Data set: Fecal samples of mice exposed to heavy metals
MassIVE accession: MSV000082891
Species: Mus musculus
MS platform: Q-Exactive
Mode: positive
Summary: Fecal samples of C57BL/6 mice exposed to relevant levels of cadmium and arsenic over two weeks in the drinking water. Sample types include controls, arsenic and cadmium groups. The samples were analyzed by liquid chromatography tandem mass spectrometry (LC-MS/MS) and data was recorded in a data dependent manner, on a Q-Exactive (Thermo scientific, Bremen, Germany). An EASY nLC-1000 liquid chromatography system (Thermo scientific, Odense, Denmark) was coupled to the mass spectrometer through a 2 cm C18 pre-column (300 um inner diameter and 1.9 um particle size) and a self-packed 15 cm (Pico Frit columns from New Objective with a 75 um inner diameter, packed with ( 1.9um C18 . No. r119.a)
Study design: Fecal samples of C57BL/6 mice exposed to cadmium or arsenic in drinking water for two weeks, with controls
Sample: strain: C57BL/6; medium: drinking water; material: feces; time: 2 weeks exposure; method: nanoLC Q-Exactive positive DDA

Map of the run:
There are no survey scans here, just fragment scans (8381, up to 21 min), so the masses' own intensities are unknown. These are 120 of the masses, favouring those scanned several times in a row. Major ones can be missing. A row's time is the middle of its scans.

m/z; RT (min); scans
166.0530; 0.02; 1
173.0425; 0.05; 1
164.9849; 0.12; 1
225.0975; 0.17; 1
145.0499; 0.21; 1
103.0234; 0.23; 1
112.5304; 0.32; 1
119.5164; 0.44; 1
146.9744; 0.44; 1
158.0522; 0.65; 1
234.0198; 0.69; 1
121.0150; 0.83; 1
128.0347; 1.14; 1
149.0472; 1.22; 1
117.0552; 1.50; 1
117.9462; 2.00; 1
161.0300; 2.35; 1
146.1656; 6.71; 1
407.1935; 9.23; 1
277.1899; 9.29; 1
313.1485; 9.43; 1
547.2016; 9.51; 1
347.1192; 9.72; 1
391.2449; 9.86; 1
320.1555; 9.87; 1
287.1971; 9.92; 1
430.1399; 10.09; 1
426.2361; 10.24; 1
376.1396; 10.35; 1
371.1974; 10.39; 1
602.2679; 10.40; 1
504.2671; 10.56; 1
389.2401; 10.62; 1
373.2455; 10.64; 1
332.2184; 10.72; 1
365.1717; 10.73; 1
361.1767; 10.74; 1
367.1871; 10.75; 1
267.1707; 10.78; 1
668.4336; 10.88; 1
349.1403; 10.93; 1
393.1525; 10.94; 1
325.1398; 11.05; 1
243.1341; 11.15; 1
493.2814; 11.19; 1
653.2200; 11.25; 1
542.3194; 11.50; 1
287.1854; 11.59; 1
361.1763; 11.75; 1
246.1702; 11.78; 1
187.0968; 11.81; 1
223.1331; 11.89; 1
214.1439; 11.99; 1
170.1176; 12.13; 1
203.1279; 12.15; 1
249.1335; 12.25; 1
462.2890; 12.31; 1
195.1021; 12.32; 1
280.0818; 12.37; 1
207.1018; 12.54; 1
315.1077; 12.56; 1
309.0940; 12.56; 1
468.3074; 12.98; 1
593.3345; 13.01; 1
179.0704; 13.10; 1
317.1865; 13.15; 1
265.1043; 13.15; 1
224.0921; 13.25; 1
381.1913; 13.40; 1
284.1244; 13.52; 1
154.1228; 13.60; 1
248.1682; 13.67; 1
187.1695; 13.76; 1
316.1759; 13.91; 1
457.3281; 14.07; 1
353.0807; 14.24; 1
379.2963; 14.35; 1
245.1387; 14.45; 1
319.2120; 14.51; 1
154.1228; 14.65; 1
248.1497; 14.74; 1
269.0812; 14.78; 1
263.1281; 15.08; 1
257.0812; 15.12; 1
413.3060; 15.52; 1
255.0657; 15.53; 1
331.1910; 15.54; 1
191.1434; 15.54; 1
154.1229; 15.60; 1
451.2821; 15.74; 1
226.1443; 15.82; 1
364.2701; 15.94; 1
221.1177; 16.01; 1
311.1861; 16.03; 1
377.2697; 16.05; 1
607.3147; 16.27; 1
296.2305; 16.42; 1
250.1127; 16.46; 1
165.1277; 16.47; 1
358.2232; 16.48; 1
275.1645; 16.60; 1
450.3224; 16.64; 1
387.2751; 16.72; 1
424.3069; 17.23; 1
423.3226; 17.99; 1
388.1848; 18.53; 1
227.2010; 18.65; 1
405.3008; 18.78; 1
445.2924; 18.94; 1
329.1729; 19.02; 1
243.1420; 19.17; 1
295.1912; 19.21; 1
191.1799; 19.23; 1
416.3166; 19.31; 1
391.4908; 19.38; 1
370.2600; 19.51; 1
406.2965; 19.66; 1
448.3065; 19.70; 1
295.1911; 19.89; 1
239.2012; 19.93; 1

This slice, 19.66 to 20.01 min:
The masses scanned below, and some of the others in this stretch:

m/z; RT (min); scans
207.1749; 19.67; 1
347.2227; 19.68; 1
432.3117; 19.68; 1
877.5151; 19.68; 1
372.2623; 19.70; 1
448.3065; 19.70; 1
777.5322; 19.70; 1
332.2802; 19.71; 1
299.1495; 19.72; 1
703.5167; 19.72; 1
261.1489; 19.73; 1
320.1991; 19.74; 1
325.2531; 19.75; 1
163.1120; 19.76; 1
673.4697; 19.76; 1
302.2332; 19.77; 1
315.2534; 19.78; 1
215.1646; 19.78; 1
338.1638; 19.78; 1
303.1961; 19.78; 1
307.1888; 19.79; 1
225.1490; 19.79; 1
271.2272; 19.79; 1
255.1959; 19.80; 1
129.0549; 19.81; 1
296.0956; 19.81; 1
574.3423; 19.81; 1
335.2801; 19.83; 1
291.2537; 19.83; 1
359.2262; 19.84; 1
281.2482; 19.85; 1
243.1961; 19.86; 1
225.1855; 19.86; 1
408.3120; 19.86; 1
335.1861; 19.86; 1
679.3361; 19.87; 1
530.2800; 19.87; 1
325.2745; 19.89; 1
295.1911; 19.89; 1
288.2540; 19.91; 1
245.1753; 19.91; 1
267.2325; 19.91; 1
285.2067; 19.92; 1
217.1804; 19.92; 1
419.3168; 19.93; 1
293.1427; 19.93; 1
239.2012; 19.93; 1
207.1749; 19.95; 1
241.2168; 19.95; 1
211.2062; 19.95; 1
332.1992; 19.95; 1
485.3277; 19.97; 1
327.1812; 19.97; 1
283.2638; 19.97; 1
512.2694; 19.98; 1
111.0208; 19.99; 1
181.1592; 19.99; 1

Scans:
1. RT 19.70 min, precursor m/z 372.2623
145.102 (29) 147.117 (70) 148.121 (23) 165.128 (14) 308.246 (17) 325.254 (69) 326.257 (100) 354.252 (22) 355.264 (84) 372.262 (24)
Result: Ion formula probably C24H35O3+. The selected precursor is its M+1 isotope peak.

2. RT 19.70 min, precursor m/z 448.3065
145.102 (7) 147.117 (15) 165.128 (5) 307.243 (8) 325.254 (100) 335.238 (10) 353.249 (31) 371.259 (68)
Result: Ion C26H42NO5+, likely [M+NH4]+ of C26H38O5; structure open. Class: Steroids and steroid derivatives.
Annotated peaks:
371.259: C24H35O3+ loss of C2H7NO2
353.249: C24H33O2+
335.238: C24H31O+
325.254: C23H33O+
307.243: C23H31+
165.128: C11H17O+
147.117: C11H15+
145.102: C11H13+

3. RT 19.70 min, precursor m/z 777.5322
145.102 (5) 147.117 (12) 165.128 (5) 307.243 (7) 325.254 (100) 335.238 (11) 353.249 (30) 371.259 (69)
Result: Ion formula probably C48H73O8+.
Annotated peaks:
371.259: C24H35O3+
353.249: C24H33O2+
335.238: C24H31O+
325.254: C23H33O+
307.243: C23H31+
165.128: C11H17O+
147.117: C11H15+
145.102: C11H13+

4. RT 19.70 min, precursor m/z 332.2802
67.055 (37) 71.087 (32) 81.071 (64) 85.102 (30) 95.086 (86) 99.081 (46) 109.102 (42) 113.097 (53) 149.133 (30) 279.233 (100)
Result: Ion C18H38NO4+, likely [M+NH4]+ of C18H34O4; structure open.
Annotated peaks:
279.233: C18H31O2+ loss of 2 H2O + NH3
149.133: C11H17+
113.097: C7H13O+
109.102: C8H13+
99.081: C6H11O+
95.086: C7H11+
85.102: C6H13+
81.071: C6H9+
71.087: C5H11+
67.055: C5H7+

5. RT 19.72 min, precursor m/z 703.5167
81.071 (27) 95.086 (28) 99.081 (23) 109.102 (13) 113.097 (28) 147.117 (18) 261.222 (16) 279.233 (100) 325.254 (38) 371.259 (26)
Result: Formula candidates: C42H71O8+, score 0.80. If right, neutral C42H70O8, [M+H]+. Under C42H71O8+: fragments: 371.259 C24H35O3+, 325.254 C23H33O+, 279.233 C18H31O2+, 261.222 C18H29O+, 147.117 C11H15+, 113.097 C7H13O+, 109.102 C8H13+, 99.081 C6H11O+, 95.086 C7H11+, 81.071 C6H9+.

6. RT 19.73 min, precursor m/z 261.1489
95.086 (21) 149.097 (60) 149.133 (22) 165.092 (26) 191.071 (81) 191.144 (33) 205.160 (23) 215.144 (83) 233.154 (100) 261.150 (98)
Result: The ion is C16H21O3+.
Annotated peaks:
261.150: precursor
233.154: C15H21O2+ loss of CO
215.144: C15H19O+ loss of CH2O2
205.160: C14H21O+ loss of C2O2
191.144: C13H19O+ loss of C3H2O2
191.071: C11H11O3+ loss of C5H10
165.092: C10H13O2+ loss of C6H8O
149.133: C11H17+
149.097: C10H13O+
95.086: C7H11+

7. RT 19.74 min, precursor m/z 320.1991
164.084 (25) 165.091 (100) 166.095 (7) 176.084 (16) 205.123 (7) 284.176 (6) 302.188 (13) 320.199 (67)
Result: Formula candidates: C15H31NO4P+, score 0.86. If right, neutral C15H30NO4P, [M+H]+.

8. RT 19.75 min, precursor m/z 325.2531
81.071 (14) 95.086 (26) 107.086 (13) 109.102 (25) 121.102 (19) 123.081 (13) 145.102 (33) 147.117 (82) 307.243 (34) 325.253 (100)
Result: The ion is C23H33O+.
Annotated peaks:
325.253: precursor
307.243: C23H31+ loss of H2O
147.117: C11H15+
145.102: C11H13+
123.081: C8H11O+
121.102: C9H13+
109.102: C8H13+
107.086: C8H11+
95.086: C7H11+
81.071: C6H9+

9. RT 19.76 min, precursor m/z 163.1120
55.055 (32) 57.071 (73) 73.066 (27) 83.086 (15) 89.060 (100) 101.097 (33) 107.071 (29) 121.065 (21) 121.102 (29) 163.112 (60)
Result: The ion is C11H15O+.
Annotated peaks:
163.112: precursor
121.102: C9H13+ loss of C2H2O
121.065: C8H9O+ loss of C3H6
83.086: C6H11+ loss of C5H4O
73.066: C4H9O+ loss of C7H6
57.071: C4H9+
55.055: C4H7+

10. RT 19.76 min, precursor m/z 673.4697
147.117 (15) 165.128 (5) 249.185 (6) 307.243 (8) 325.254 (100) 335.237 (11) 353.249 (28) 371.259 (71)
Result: Ion formula probably C40H65O8+.
Annotated peaks:
371.259: C24H35O3+
353.249: C24H33O2+
335.237: C24H31O+
325.254: C23H33O+
307.243: C23H31+
165.128: C11H17O+
147.117: C11H15+

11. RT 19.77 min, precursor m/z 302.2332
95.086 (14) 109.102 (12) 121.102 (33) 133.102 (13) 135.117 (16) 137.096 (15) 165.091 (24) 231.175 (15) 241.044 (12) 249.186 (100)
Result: Ion C16H32NO4+, likely [M+NH4]+ of C16H28O4; structure open.
Annotated peaks:
249.186: C16H25O2+ loss of 2 H2O + NH3
165.091: C10H13O2+
137.096: C9H13O+
135.117: C10H15+
133.102: C10H13+
121.102: C9H13+
109.102: C8H13+
95.086: C7H11+

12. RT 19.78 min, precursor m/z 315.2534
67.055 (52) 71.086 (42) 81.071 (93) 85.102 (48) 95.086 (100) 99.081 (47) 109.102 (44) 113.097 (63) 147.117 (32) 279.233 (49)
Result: Ion C18H35O4+, likely [M+H]+ of C18H34O4; structure open. Class: Fatty Acyls.
Annotated peaks:
279.233: C18H31O2+ loss of 2 H2O
147.117: C11H15+
113.097: C7H13O+
109.102: C8H13+
99.081: C6H11O+
95.086: C7H11+
85.102: C6H13+
81.071: C6H9+
71.086: C5H11+
67.055: C5H7+

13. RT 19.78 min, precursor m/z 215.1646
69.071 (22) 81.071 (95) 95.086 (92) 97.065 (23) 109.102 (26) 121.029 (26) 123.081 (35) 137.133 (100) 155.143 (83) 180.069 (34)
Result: Ion C12H23O3+, likely [M+H]+ of C12H22O3; structure open.
Annotated peaks:
155.143: C10H19O+ loss of C2H4O2
137.133: C10H17+ loss of C2H6O3
109.102: C8H13+
97.065: C6H9O+
95.086: C7H11+
81.071: C6H9+
69.071: C5H9+

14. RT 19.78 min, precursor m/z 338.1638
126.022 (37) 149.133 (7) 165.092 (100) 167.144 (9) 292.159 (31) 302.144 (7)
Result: Ion C14H28NO6S+; neutral C14H27NO6S, RDBE 2; structure open.
Annotated peaks:
302.144: C14H24NO4S+ loss of 2 H2O
292.159: C13H26NO4S+ loss of CH2O2
167.144: C11H19O+
165.092: C10H13O2+
149.133: C11H17+
126.022: C2H8NO3S+

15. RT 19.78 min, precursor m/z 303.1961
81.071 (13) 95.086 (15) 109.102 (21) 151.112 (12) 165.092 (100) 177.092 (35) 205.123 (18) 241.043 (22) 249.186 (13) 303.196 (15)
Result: The ion is C19H27O3+.
Annotated peaks:
303.196: precursor
249.186: C16H25O2+ loss of C3H2O
205.123: C13H17O2+ loss of C6H10O
177.092: C11H13O2+
165.092: C10H13O2+
151.112: C10H15O+
109.102: C8H13+
95.086: C7H11+
81.071: C6H9+

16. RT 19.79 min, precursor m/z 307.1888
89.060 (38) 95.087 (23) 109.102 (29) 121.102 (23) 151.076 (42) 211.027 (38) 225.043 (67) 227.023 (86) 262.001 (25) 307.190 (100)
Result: Appears at about the same time as scan 11, and the two masses fit one molecule, C16H28O4, as [M+NH4]+ there and [M+Na]+ here. The ion is then C16H28NaO4+.

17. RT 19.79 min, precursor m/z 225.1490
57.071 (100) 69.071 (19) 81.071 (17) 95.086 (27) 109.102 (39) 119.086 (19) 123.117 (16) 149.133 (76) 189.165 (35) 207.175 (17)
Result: Ion C13H21O3+, likely [M+H]+ of C13H20O3; structure open.
Annotated peaks:
149.133: C11H17+ loss of C2H4O3
123.117: C9H15+
119.086: C9H11+
109.102: C8H13+
95.086: C7H11+
81.071: C6H9+
69.071: C5H9+
57.071: C4H9+

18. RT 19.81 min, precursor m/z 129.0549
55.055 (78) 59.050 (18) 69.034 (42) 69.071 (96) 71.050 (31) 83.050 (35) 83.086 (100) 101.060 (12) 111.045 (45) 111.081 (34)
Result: Ion C6H9O3+, likely [M+H]+ of C6H8O3; structure open.
Annotated peaks:
111.045: C6H7O2+ loss of H2O
101.060: C5H9O2+ loss of CO
83.050: C5H7O+ loss of CH2O2
71.050: C4H7O+ loss of C2H2O2
69.034: C4H5O+ loss of C2H4O2
59.050: C3H7O+ loss of C3H2O2
55.055: C4H7+ loss of C2H2O3

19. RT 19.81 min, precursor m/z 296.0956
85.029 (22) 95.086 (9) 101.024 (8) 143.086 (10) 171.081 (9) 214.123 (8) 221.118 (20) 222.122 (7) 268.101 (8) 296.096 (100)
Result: Formula candidates: C14H18NO4S+, score 0.89. If right, neutral C14H17NO4S, [M+H]+. Under C14H18NO4S+: fragments: 268.101 C13H18NO3S+, 221.118 C13H17O3+, 214.123 C14H16NO+, 171.081 C12H11O+, 143.086 C11H11+, 101.024 C4H5O3+, 95.086 C7H11+, 85.029 C4H5O2+. Losses from the precursor: CO to 268.101.

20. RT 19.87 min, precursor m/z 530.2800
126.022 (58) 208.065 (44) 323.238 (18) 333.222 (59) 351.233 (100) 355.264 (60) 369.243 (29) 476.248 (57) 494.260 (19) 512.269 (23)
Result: Ion C26H44NO8S+, likely [M+H]+ of C26H43NO8S; structure open. Class: Steroids and steroid derivatives.
Annotated peaks:
512.269: C26H42NO7S+ loss of H2O
494.260: C26H40NO6S+ loss of 2 H2O
476.248: C26H38NO5S+ loss of 3 H2O
369.243: C24H33O3+
355.264: C24H35O2+
351.233: C24H31O2+
333.222: C24H29O+
323.238: C23H31O+
208.065: C7H14NO4S+
126.022: C2H8NO3S+
Structure candidates for C26H43NO8S [M+H]+, most likely first:
CC(C=CC(=O)NCCS(=O)(=O)O)C1CCC2C3C(O)C(O)C4CC(O)CCC4(C)C3CC(O)C12C (0.10)
not listed (0.90)

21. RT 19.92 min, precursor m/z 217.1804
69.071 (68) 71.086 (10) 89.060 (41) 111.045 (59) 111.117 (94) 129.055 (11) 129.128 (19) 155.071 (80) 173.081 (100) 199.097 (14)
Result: Ion C12H25O3+, likely [M+H]+ of C12H24O3; structure open.

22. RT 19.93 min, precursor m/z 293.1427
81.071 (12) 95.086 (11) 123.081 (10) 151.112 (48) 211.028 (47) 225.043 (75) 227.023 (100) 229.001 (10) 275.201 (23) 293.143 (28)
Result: Low-mass fragments fit 151.112 C10H15O+, 123.081 C8H11O+, 95.086 C7H11+, 81.071 C6H9+.

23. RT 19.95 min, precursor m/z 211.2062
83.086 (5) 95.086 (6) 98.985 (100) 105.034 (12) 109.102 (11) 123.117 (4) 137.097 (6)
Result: Ion C14H27O+, likely [M+H]+ of C14H26O; structure open. Some main peaks are unassigned, so the spectrum may be mixed.

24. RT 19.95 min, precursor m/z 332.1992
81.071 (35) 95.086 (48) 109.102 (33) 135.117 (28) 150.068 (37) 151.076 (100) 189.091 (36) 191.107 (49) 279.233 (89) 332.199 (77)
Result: Low-mass fragments fit 135.117 C10H15+, 109.102 C8H13+, 95.086 C7H11+, 81.071 C6H9+.

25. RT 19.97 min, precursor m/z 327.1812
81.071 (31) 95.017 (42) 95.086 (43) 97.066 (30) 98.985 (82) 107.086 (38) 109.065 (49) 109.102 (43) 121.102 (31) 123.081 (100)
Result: Low-mass fragments fit 123.081 C8H11O+, 121.102 C9H13+, 109.102 C8H13+, 109.065 C7H9O+, 107.086 C8H11+, 97.066 C6H9O+, 95.086 C7H11+, 81.071 C6H9+.

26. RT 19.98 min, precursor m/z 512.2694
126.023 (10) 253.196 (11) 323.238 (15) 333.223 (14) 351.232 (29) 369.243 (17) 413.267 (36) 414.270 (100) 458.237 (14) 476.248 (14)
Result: The ion is C26H42NO7S+. Class: Steroids and steroid derivatives.
Annotated peaks:
476.248: C26H38NO5S+ loss of 2 H2O
458.237: C26H36NO4S+ loss of 3 H2O
414.270: C22H40NO4S+ loss of C4H2O3
351.232: C24H31O2+
333.223: C24H29O+
323.238: C23H31O+
253.196: C19H25+
126.023: C2H8NO3S+

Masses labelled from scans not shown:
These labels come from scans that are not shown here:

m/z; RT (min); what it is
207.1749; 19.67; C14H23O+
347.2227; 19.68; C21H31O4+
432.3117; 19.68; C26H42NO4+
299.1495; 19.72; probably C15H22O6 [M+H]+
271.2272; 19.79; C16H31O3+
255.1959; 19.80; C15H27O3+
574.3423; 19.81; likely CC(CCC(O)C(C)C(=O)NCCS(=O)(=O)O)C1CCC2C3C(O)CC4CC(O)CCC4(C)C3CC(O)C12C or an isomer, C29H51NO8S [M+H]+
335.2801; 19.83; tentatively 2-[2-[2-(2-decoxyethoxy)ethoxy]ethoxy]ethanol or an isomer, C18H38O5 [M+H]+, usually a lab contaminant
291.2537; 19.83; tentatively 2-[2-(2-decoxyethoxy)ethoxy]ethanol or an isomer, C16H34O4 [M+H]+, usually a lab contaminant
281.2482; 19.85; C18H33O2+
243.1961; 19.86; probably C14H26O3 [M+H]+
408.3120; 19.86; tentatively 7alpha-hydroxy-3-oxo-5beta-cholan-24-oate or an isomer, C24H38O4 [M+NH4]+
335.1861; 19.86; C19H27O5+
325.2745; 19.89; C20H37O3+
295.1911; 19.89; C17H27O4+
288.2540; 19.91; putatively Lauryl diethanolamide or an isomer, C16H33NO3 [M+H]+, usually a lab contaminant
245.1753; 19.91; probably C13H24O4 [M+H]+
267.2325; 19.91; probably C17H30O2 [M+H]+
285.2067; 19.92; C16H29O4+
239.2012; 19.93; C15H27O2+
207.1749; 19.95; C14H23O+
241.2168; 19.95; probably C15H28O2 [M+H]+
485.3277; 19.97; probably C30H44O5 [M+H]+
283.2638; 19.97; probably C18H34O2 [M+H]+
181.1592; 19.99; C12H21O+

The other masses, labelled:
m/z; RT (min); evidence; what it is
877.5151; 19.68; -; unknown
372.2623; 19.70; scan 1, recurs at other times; perhaps an isotope peak of C24H35O3+ (perhaps background, or a peak's tail)
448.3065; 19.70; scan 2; probably C26H38O5 [M+NH4]+
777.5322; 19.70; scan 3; tentatively C48H73O8+
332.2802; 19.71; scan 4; probably C18H34O4 [M+NH4]+
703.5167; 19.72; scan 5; unknown
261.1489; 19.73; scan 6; C16H21O3+
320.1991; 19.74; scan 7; unknown
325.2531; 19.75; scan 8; C23H33O+
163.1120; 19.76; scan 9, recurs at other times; C11H15O+ (perhaps background, or a peak's tail)
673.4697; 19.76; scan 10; tentatively C40H65O8+
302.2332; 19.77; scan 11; probably C16H28O4 [M+NH4]+
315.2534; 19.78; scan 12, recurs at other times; probably C18H34O4 [M+H]+ (perhaps background, or a peak's tail)
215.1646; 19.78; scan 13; probably C12H22O3 [M+H]+
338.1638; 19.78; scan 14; C14H28NO6S+
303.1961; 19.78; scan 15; C19H27O3+
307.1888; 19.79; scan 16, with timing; probably [M+Na]+ of the molecule that gives 302.2332 (C16H28O4)
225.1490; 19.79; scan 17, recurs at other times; probably C13H20O3 [M+H]+ (perhaps background, or a peak's tail)
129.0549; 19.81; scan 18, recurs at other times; probably C6H8O3 [M+H]+ (perhaps background, or a peak's tail)
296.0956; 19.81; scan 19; unknown
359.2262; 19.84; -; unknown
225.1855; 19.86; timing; probably [M+H-H2O]+ of the molecule that gives 243.1961 (C14H26O3)
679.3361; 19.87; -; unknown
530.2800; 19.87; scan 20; probably C26H43NO8S [M+H]+
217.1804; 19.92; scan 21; probably C12H24O3 [M+H]+
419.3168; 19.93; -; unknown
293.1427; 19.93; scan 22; unknown
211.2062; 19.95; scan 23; probably C14H26O [M+H]+ (the spectrum may be mixed)
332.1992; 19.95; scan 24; unknown
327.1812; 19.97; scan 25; unknown
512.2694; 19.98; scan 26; C26H42NO7S+
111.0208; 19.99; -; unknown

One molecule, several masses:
- At 19.77 min, 2 masses probably come from one molecule, C16H28O4: 302.2332 [M+NH4]+ and 307.1888 [M+Na]+.
- At 19.86 min, 2 masses probably come from one molecule, C14H26O3: 243.1961 [M+H]+ and 225.1855 [M+H-H2O]+.